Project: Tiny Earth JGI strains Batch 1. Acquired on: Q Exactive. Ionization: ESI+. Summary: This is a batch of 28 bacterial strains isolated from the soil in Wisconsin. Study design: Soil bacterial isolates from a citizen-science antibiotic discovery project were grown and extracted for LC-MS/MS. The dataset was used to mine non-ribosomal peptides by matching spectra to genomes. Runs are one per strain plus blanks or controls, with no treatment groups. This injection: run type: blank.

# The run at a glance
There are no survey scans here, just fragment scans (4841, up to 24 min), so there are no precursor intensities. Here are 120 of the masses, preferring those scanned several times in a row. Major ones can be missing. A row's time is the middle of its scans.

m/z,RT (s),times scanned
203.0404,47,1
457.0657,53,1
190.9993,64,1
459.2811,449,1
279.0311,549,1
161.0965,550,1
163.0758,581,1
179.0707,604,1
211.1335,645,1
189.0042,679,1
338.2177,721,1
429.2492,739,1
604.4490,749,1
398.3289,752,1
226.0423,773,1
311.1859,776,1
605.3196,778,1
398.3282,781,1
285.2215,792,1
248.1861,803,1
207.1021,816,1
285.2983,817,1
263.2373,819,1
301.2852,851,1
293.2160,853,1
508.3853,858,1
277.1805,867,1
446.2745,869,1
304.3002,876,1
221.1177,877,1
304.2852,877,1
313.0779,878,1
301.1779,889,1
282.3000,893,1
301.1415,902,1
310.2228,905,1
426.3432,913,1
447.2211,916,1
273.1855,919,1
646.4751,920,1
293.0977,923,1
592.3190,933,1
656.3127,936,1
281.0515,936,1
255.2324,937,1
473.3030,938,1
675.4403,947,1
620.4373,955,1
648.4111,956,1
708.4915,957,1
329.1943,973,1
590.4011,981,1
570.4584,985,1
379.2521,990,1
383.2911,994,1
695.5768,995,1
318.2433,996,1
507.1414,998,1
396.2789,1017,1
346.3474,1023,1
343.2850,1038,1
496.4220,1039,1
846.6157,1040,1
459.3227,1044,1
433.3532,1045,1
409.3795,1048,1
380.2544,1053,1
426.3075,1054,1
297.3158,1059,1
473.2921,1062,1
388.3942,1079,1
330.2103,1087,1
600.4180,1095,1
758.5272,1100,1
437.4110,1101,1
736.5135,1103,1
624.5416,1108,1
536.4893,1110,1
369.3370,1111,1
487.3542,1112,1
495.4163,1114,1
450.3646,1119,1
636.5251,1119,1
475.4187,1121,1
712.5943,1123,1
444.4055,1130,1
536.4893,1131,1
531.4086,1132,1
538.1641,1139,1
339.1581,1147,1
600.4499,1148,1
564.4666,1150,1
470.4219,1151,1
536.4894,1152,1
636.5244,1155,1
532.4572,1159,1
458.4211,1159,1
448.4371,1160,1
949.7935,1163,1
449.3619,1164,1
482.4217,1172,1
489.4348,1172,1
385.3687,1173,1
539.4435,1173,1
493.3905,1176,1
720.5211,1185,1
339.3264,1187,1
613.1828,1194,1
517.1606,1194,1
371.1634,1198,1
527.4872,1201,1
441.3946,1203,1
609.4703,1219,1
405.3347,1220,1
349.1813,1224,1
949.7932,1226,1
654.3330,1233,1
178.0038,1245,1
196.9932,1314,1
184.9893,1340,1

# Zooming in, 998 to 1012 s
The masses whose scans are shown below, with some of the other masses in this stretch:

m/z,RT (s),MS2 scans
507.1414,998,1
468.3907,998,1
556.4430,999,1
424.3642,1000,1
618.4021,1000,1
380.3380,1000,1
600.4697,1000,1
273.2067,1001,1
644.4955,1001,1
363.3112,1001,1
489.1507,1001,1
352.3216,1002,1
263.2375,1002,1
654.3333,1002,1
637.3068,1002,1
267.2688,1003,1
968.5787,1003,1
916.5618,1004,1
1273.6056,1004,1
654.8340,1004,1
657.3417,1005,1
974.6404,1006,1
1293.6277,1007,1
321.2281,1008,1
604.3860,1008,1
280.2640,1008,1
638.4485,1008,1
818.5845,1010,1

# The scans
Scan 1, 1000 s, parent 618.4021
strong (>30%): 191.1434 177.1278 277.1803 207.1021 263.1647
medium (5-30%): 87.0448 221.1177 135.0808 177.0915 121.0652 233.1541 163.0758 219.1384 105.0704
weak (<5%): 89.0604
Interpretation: C35H56NO8+; most likely C35H52O8 as [M+NH4]+. No structure assigned. Confidence 0.94. Likely class: Benzene and substituted derivatives.
Peak formulas, by exact mass: 87.0448: C4H7O2+; 105.0704: C8H9+; 121.0652: C8H9O+; 135.0808: C9H11O+; 163.0758: C10H11O2+; 177.0915: C11H13O2+; 177.1278: C12H17O+; 191.1434: C13H19O+; 207.1021: C12H15O3+; 219.1384: C14H19O2+; 221.1177: C13H17O3+; 233.1541: C15H21O2+; 263.1647: C16H23O3+; 277.1803: C17H25O3+
Possible structures for C35H52O8 [M+NH4]+ (probability): COc1c(C)cc(CCC(=O)OCCOCCOCCOC(=O)CCc2cc(C)c(O)c(C(C)(C)C)c2)cc1C(C)(C)C, p=0.06; CCC(C)(C)c1cc(CCC(=O)OCCOCCOCCOC(=O)CCc2cc(C)c(O)c(C(C)(C)C)c2)cc(C)c1O (in silico), p=0.05; Cc1cc(CCC(=O)OCCOCCOCCOC(=O)CCc2cc(C(C)(C)C)c(O)c(C)c2C)cc(C(C)(C)C)c1O (in silico), p=0.03; not listed, p=0.86

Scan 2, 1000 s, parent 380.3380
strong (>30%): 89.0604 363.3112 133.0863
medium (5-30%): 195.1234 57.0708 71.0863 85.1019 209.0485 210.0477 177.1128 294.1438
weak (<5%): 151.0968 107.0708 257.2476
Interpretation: [M+NH4]+ of C20H42O5; probably 3,6,9,12-Tetraoxatetracosan-1-ol, CCCCCCCCCCCCOCCOCCOCCOCCO or a near isomer. Confidence 0.79. Likely class: Organooxygen compounds.
Peak formulas, by exact mass: 57.0708: C4H9+; 71.0863: C5H11+; 85.1019: C6H13+; 195.1234: C8H19O5+ (C12H27N lost); 363.3112: C20H43O5+ (NH3 lost)

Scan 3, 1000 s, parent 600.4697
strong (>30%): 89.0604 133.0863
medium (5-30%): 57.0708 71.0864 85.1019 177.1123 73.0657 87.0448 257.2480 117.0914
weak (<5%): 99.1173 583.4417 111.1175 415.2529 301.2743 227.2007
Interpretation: [M+NH4]+ of Polidocanol (C30H62O10); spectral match. C(CCCCCCCCC)CCOCCOCCOCCOCCOCCOCCOCCOCCOCCO Branching and double-bond position are not determined by this spectrum. Belongs to Organic oxygen compounds / Organooxygen compounds.
Peak formulas, by exact mass: 57.0708: C4H9+; 71.0864: C5H11+; 73.0657: C4H9O+; 85.1019: C6H13+; 89.0604: C4H9O2+; 117.0914: C6H13O2+; 133.0863: C6H13O3+; 177.1123: C8H17O4+; 257.2480: C16H33O2+; 301.2743: C18H37O3+

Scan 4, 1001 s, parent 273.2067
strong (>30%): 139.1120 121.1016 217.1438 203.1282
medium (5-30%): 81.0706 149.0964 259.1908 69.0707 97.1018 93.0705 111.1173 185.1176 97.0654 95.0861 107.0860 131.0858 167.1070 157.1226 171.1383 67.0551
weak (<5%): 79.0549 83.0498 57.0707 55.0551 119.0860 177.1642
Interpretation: [M+H]+ of C15H28O4; a weak lead is 10-O-butyl 1-O-methyl decanedioate, CCCCOC(=O)CCCCCCCCC(=O)OC or something close to it. Confidence 0.52. Likely class: Fatty Acyls.
Peak formulas, by exact mass: 67.0551: C5H7+; 69.0707: C5H9+; 79.0549: C6H7+; 81.0706: C6H9+ (C9H20O4 lost); 83.0498: C5H7O+ (C10H22O3 lost); 93.0705: C7H9+; 95.0861: C7H11+ (C8H18O4 lost); 97.0654: C6H9O+ (C9H20O3 lost); 97.1018: C7H13+ (C8H16O4 lost); 107.0860: C8H11+; 111.1173: C8H15+ (C7H14O4 lost); 121.1016: C9H13+; 131.0858: C10H11+; 139.1120: C9H15O+ (C6H14O3 lost); 149.0964: C10H13O+; 157.1226: C9H17O2+ (C6H12O2 lost); 171.1383: C10H19O2+ (C5H10O2 lost); 185.1176: C10H17O3+ (C5H12O lost); 203.1282: C10H19O4+ (C5H10 lost); 217.1438: C11H21O4+ (C4H8 lost); 259.1908: C14H27O4+ (CH2 lost)
Possible structures for C15H28O4 [M+H]+ (probability): 10-O-butyl 1-O-methyl decanedioate, CCCCOC(=O)CCCCCCCCC(=O)OC, p=0.29; not listed, p=0.71

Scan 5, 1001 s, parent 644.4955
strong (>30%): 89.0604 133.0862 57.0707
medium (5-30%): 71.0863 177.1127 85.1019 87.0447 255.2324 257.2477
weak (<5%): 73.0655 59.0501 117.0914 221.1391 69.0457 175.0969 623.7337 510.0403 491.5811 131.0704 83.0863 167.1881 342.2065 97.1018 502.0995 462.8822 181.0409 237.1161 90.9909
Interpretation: [M+NH4]+ of C32H66O11; a weak lead is CCCCCCCCCCCCOCCOCCOCCOCCOCCOCCOCCOCCOCCOCCO or something close to it. Confidence 0.52. Likely class: Organooxygen compounds.
Peak formulas, by exact mass: 57.0707: C4H9+; 59.0501: C3H7O+; 71.0863: C5H11+; 73.0655: C4H9O+; 85.1019: C6H13+; 87.0447: C4H7O2+; 89.0604: C4H9O2+; 117.0914: C6H13O2+; 133.0862: C6H13O3+; 177.1127: C8H17O4+; 221.1391: C10H21O5+; 255.2324: C16H31O2+; 257.2477: C16H33O2+

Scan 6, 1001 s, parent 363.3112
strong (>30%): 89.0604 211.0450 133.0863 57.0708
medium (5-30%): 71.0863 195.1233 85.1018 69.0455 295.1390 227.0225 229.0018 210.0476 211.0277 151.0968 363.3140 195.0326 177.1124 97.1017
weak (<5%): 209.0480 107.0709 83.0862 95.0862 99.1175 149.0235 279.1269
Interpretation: Elutes with scan 2, and the two masses fit one molecule, C20H42O5, as [M+NH4]+ there and [M+H]+ here. That would make the ion C20H43O5+.
Peak formulas, by exact mass: 57.0708: C4H9+; 71.0863: C5H11+; 83.0862: C6H11+; 85.1018: C6H13+; 95.0862: C7H11+; 97.1017: C7H13+; 107.0709: C4H11O3+; 151.0968: C6H15O4+; 195.1233: C8H19O5+ (C12H24 lost); 363.3140: precursor

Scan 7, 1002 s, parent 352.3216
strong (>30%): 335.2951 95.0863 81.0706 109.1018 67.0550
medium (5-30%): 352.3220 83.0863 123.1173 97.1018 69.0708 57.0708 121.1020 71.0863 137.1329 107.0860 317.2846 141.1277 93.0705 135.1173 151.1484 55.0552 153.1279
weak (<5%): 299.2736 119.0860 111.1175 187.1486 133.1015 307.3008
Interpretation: Tentatively the lipid FA 22:3 (C22H38O2, [M+NH4]+). Confidence 0.51.
Peak formulas, by exact mass: 55.0552: C4H7+; 57.0708: C4H9+; 67.0550: C5H7+; 69.0708: C5H9+; 71.0863: C5H11+; 81.0706: C6H9+; 83.0863: C6H11+; 93.0705: C7H9+; 95.0863: C7H11+; 97.1018: C7H13+; 107.0860: C8H11+; 109.1018: C8H13+; 111.1175: C8H15+; 119.0860: C9H11+; 121.1020: C9H13+; 123.1173: C9H15+; 135.1173: C10H15+; 137.1329: C10H17+; 141.1277: C9H17O+; 151.1484: C11H19+; 153.1279: C10H17O+ (C12H25NO lost); 299.2736: C22H35+ (2 H2O + NH3 lost); 317.2846: C22H37O+ (H2O + NH3 lost); 335.2951: C22H39O2+ (NH3 lost); 352.3220: precursor

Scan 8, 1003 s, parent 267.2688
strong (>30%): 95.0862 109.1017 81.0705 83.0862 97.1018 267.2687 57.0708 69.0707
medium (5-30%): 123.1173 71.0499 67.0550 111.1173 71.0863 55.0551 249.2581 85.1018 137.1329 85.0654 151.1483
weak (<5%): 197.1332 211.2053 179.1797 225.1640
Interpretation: Ion formula C18H35O+; adduct and structure open. Confidence 1.00. Likely class: Fatty Acyls.
Peak formulas, by exact mass: 55.0551: C4H7+; 57.0708: C4H9+; 67.0550: C5H7+; 69.0707: C5H9+ (C13H26O lost); 71.0499: C4H7O+ (C14H28 lost); 71.0863: C5H11+ (C13H24O lost); 81.0705: C6H9+ (C12H26O lost); 83.0862: C6H11+ (C12H24O lost); 85.0654: C5H9O+ (C13H26 lost); 85.1018: C6H13+ (C12H22O lost); 95.0862: C7H11+ (C11H24O lost); 97.1018: C7H13+ (C11H22O lost); 109.1017: C8H13+ (C10H22O lost); 111.1173: C8H15+ (C10H20O lost); 123.1173: C9H15+ (C9H20O lost); 137.1329: C10H17+ (C8H18O lost); 151.1483: C11H19+ (C7H16O lost); 249.2581: C18H33+ (H2O lost); 267.2687: precursor

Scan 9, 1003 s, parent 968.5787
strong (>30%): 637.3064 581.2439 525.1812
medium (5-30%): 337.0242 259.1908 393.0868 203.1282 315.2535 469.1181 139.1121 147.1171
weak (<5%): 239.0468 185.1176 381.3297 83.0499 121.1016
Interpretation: Fragments with one fitting formula: 147.1171 C11H15+, 139.1121 C9H15O+.

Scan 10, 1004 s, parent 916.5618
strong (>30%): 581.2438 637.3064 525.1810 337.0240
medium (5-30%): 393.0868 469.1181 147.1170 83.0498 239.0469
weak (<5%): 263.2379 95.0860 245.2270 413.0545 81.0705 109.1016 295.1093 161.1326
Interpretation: Fragments with one fitting formula: 147.1170 C11H15+, 83.0498 C5H7O+.

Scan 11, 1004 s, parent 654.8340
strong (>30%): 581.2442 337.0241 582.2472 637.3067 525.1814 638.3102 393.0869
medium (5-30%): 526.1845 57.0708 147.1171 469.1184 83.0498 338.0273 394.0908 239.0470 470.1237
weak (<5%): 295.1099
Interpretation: Fragments with one fitting formula: 147.1171 C11H15+, 83.0498 C5H7O+, 57.0708 C4H9+.

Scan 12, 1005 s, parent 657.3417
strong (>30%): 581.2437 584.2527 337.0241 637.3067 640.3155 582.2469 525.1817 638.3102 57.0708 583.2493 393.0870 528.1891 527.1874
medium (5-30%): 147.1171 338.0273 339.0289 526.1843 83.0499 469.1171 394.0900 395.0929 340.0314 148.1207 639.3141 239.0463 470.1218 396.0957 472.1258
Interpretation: Mass differences fit NH3 to 640.3155. Fragments with one fitting formula: 147.1171 C11H15+, 83.0499 C5H7O+, 57.0708 C4H9+.

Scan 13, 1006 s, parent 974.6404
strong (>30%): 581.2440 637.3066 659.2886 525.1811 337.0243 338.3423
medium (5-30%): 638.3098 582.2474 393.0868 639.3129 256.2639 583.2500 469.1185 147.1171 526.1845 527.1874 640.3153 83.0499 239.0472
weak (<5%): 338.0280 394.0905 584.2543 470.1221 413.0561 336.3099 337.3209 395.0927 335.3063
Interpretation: Fragments with one fitting formula: 147.1171 C11H15+, 83.0499 C5H7O+.

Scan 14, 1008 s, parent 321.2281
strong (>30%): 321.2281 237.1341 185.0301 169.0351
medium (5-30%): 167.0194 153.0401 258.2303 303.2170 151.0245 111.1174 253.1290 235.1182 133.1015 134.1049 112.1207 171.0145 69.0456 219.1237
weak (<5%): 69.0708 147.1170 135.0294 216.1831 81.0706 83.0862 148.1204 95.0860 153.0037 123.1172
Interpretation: Tentative composition C16H33O6+. The call may need more than this one scan. Confidence 0.67.
Peak formulas, by exact mass: 69.0708: C5H9+; 111.1174: C8H15+; 133.1015: C10H13+; 135.0294: C4H7O5+ (C12H26O lost); 147.1170: C11H15+; 151.0245: C4H7O6+ (C12H26 lost); 153.0401: C4H9O6+ (C12H24 lost); 219.1237: C10H19O5+ (C6H14O lost); 235.1182: C10H19O6+ (C6H14 lost); 237.1341: C10H21O6+ (C6H12 lost); 303.2170: C16H31O5+ (H2O lost); 321.2281: precursor

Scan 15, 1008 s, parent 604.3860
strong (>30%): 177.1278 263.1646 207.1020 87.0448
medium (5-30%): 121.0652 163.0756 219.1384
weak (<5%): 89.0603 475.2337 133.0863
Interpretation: Likely Cc1cc(CCC(=O)OCCOCCOCCOC(=O)CCc2cc(C)c(O)c(C(C)(C)C)c2)cc(C(C)(C)C)c1O (C34H50O8, [M+NH4]+). Confidence 0.72. Likely class: Benzene and substituted derivatives.
Peak formulas, by exact mass: 87.0448: C4H7O2+; 121.0652: C8H9O+; 163.0756: C10H11O2+; 177.1278: C12H17O+ from *Cc1cc(C)c(O)c(C(C)(C)C)c1; 207.1020: C12H15O3+; 219.1384: C14H19O2+ from *C(=O)CCc1cc(C)c(O)c(C(C)(C)C)c1; 263.1646: C16H23O3+ from *CCOC(=O)CCc1cc(C)c(O)c(C(C)(C)C)c1; 475.2337: C26H35O8+ (C8H19N lost)
Possible structures for C34H50O8 [M+NH4]+ (probability): Cc1cc(CCC(=O)OCCOCCOCCOC(=O)CCc2cc(C)c(O)c(C(C)(C)C)c2)cc(C(C)(C)C)c1O, p=0.72; not listed, p=0.28

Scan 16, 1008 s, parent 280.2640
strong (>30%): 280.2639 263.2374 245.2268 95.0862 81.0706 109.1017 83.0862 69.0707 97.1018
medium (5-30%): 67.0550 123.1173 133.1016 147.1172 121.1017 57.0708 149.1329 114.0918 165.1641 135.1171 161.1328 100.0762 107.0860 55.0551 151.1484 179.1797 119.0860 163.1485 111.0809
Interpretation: Ion formula C18H34NO+; adduct and structure open. Confidence 1.00.
Peak formulas, by exact mass: 55.0551: C4H7+; 57.0708: C4H9+; 67.0550: C5H7+; 69.0707: C5H9+; 81.0706: C6H9+ (C12H25NO lost); 83.0862: C6H11+ (C12H23NO lost); 95.0862: C7H11+ (C11H23NO lost); 97.1018: C7H13+ (C11H21NO lost); 100.0762: C5H10NO+ (C13H24 lost); 107.0860: C8H11+ (C10H23NO lost); 109.1017: C8H13+ (C10H21NO lost); 111.0809: C7H11O+ (C11H23N lost); 114.0918: C6H12NO+ (C12H22 lost); 119.0860: C9H11+; 121.1017: C9H13+ (C9H21NO lost); 123.1173: C9H15+ (C9H19NO lost); 133.1016: C10H13+; 135.1171: C10H15+ (C8H19NO lost); 147.1172: C11H15+; 149.1329: C11H17+ (C7H17NO lost); 151.1484: C11H19+ (C7H15NO lost); 163.1485: C12H19+ (C6H15NO lost); 165.1641: C12H21+ (C6H13NO lost); 179.1797: C13H23+ (C5H11NO lost); 245.2268: C18H29+ (H2O + NH3 lost); 263.2374: C18H31O+ (NH3 lost); 280.2639: precursor

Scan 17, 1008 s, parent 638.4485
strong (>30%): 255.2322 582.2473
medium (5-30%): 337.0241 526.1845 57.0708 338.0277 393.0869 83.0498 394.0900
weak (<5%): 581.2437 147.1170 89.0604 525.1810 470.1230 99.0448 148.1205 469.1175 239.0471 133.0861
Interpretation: Fragments with one fitting formula: 83.0498 C5H7O+, 57.0708 C4H9+.

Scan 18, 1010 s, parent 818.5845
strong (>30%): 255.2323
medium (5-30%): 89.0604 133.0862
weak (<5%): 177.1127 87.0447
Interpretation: [M+NH4]+ of C40H80O15; probably CCCCCCCCCCCCCC(=O)OCCOCCOCCOCCOCCOCCOCCOCCOCCOCCOCCOCCOCCO or a near isomer. Confidence 0.76. Likely class: Fatty Acyls.
Peak formulas, by exact mass: 89.0604: C4H9O2+; 133.0862: C6H13O3+; 255.2323: C16H31O2+

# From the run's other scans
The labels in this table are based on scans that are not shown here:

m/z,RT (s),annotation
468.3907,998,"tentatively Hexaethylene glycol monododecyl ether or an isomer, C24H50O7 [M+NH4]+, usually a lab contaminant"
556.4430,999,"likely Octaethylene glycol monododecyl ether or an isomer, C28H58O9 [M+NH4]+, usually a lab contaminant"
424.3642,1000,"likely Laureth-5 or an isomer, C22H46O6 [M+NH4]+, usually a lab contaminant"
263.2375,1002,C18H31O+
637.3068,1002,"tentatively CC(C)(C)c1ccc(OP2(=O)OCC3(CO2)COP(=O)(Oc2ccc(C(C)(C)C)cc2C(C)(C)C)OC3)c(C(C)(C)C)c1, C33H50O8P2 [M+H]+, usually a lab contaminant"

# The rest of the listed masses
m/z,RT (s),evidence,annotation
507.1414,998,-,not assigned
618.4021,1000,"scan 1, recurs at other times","probably C35H52O8 [M+NH4]+ (perhaps background, or a peak's tail)"
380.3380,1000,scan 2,"likely 3,6,9,12-Tetraoxatetracosan-1-ol or an isomer, C20H42O5 [M+NH4]+, usually a lab contaminant"
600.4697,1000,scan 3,"putatively Polidocanol or an isomer, C30H62O10 [M+NH4]+, usually a lab contaminant"
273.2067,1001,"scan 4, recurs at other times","tentatively 10-O-butyl 1-O-methyl decanedioate or an isomer, C15H28O4 [M+H]+ (perhaps background, or a peak's tail)"
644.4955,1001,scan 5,"tentatively CCCCCCCCCCCCOCCOCCOCCOCCOCCOCCOCCOCCOCCOCCO or an isomer, C32H66O11 [M+NH4]+, usually a lab contaminant"
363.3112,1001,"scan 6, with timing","probably [M+H]+ of the molecule that gives 380.3380 (likely 3,6,9,12-Tetraoxatetracosan-1-ol or an isomer), usually a lab contaminant"
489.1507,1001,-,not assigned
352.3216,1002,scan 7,"tentatively FA 22:3, C22H38O2 [M+NH4]+"
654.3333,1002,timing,"probably [M+NH4]+ of the molecule that gives 637.3068 (C33H50O8P2), usually a lab contaminant"
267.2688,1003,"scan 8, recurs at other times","C18H35O+ (perhaps background, or a peak's tail)"
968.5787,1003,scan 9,not assigned
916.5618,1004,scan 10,not assigned
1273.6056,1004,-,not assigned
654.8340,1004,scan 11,not assigned
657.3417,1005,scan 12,not assigned
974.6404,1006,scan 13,not assigned
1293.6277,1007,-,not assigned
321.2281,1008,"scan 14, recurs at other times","tentatively C16H33O6+ (perhaps background, or a peak's tail)"
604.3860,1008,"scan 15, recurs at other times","likely Cc1cc(CCC(=O)OCCOCCOCCOC(=O)CCc2cc(C)c(O)c(C(C)(C)C)c2)cc(C(C)(C)C)c1O, C34H50O8 [M+NH4]+, usually a lab contaminant (perhaps background, or a peak's tail)"
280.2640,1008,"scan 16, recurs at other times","C18H34NO+ (perhaps background, or a peak's tail)"
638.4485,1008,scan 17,not assigned
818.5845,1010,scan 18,"likely CCCCCCCCCCCCCC(=O)OCCOCCOCCOCCOCCOCCOCCOCCOCCOCCOCCOCCOCCO or an isomer, C40H80O15 [M+NH4]+, usually a lab contaminant"

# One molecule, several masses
- At 1000 s, 2 masses probably come from one molecule, likely 3,6,9,12-Tetraoxatetracosan-1-ol or an isomer (C20H42O5), usually a lab contaminant: 380.3380 [M+NH4]+ and 363.3112 [M+H]+.
- At 1002 s, 2 masses probably come from one molecule, tentatively CC(C)(C)c1ccc(OP2(=O)OCC3(CO2)COP(=O)(Oc2ccc(C(C)(C)C)cc2C(C)(C)C)OC3)c(C(C)(C)C)c1 (C33H50O8P2), usually a lab contaminant: 637.3068 [M+H]+ and 654.3333 [M+NH4]+.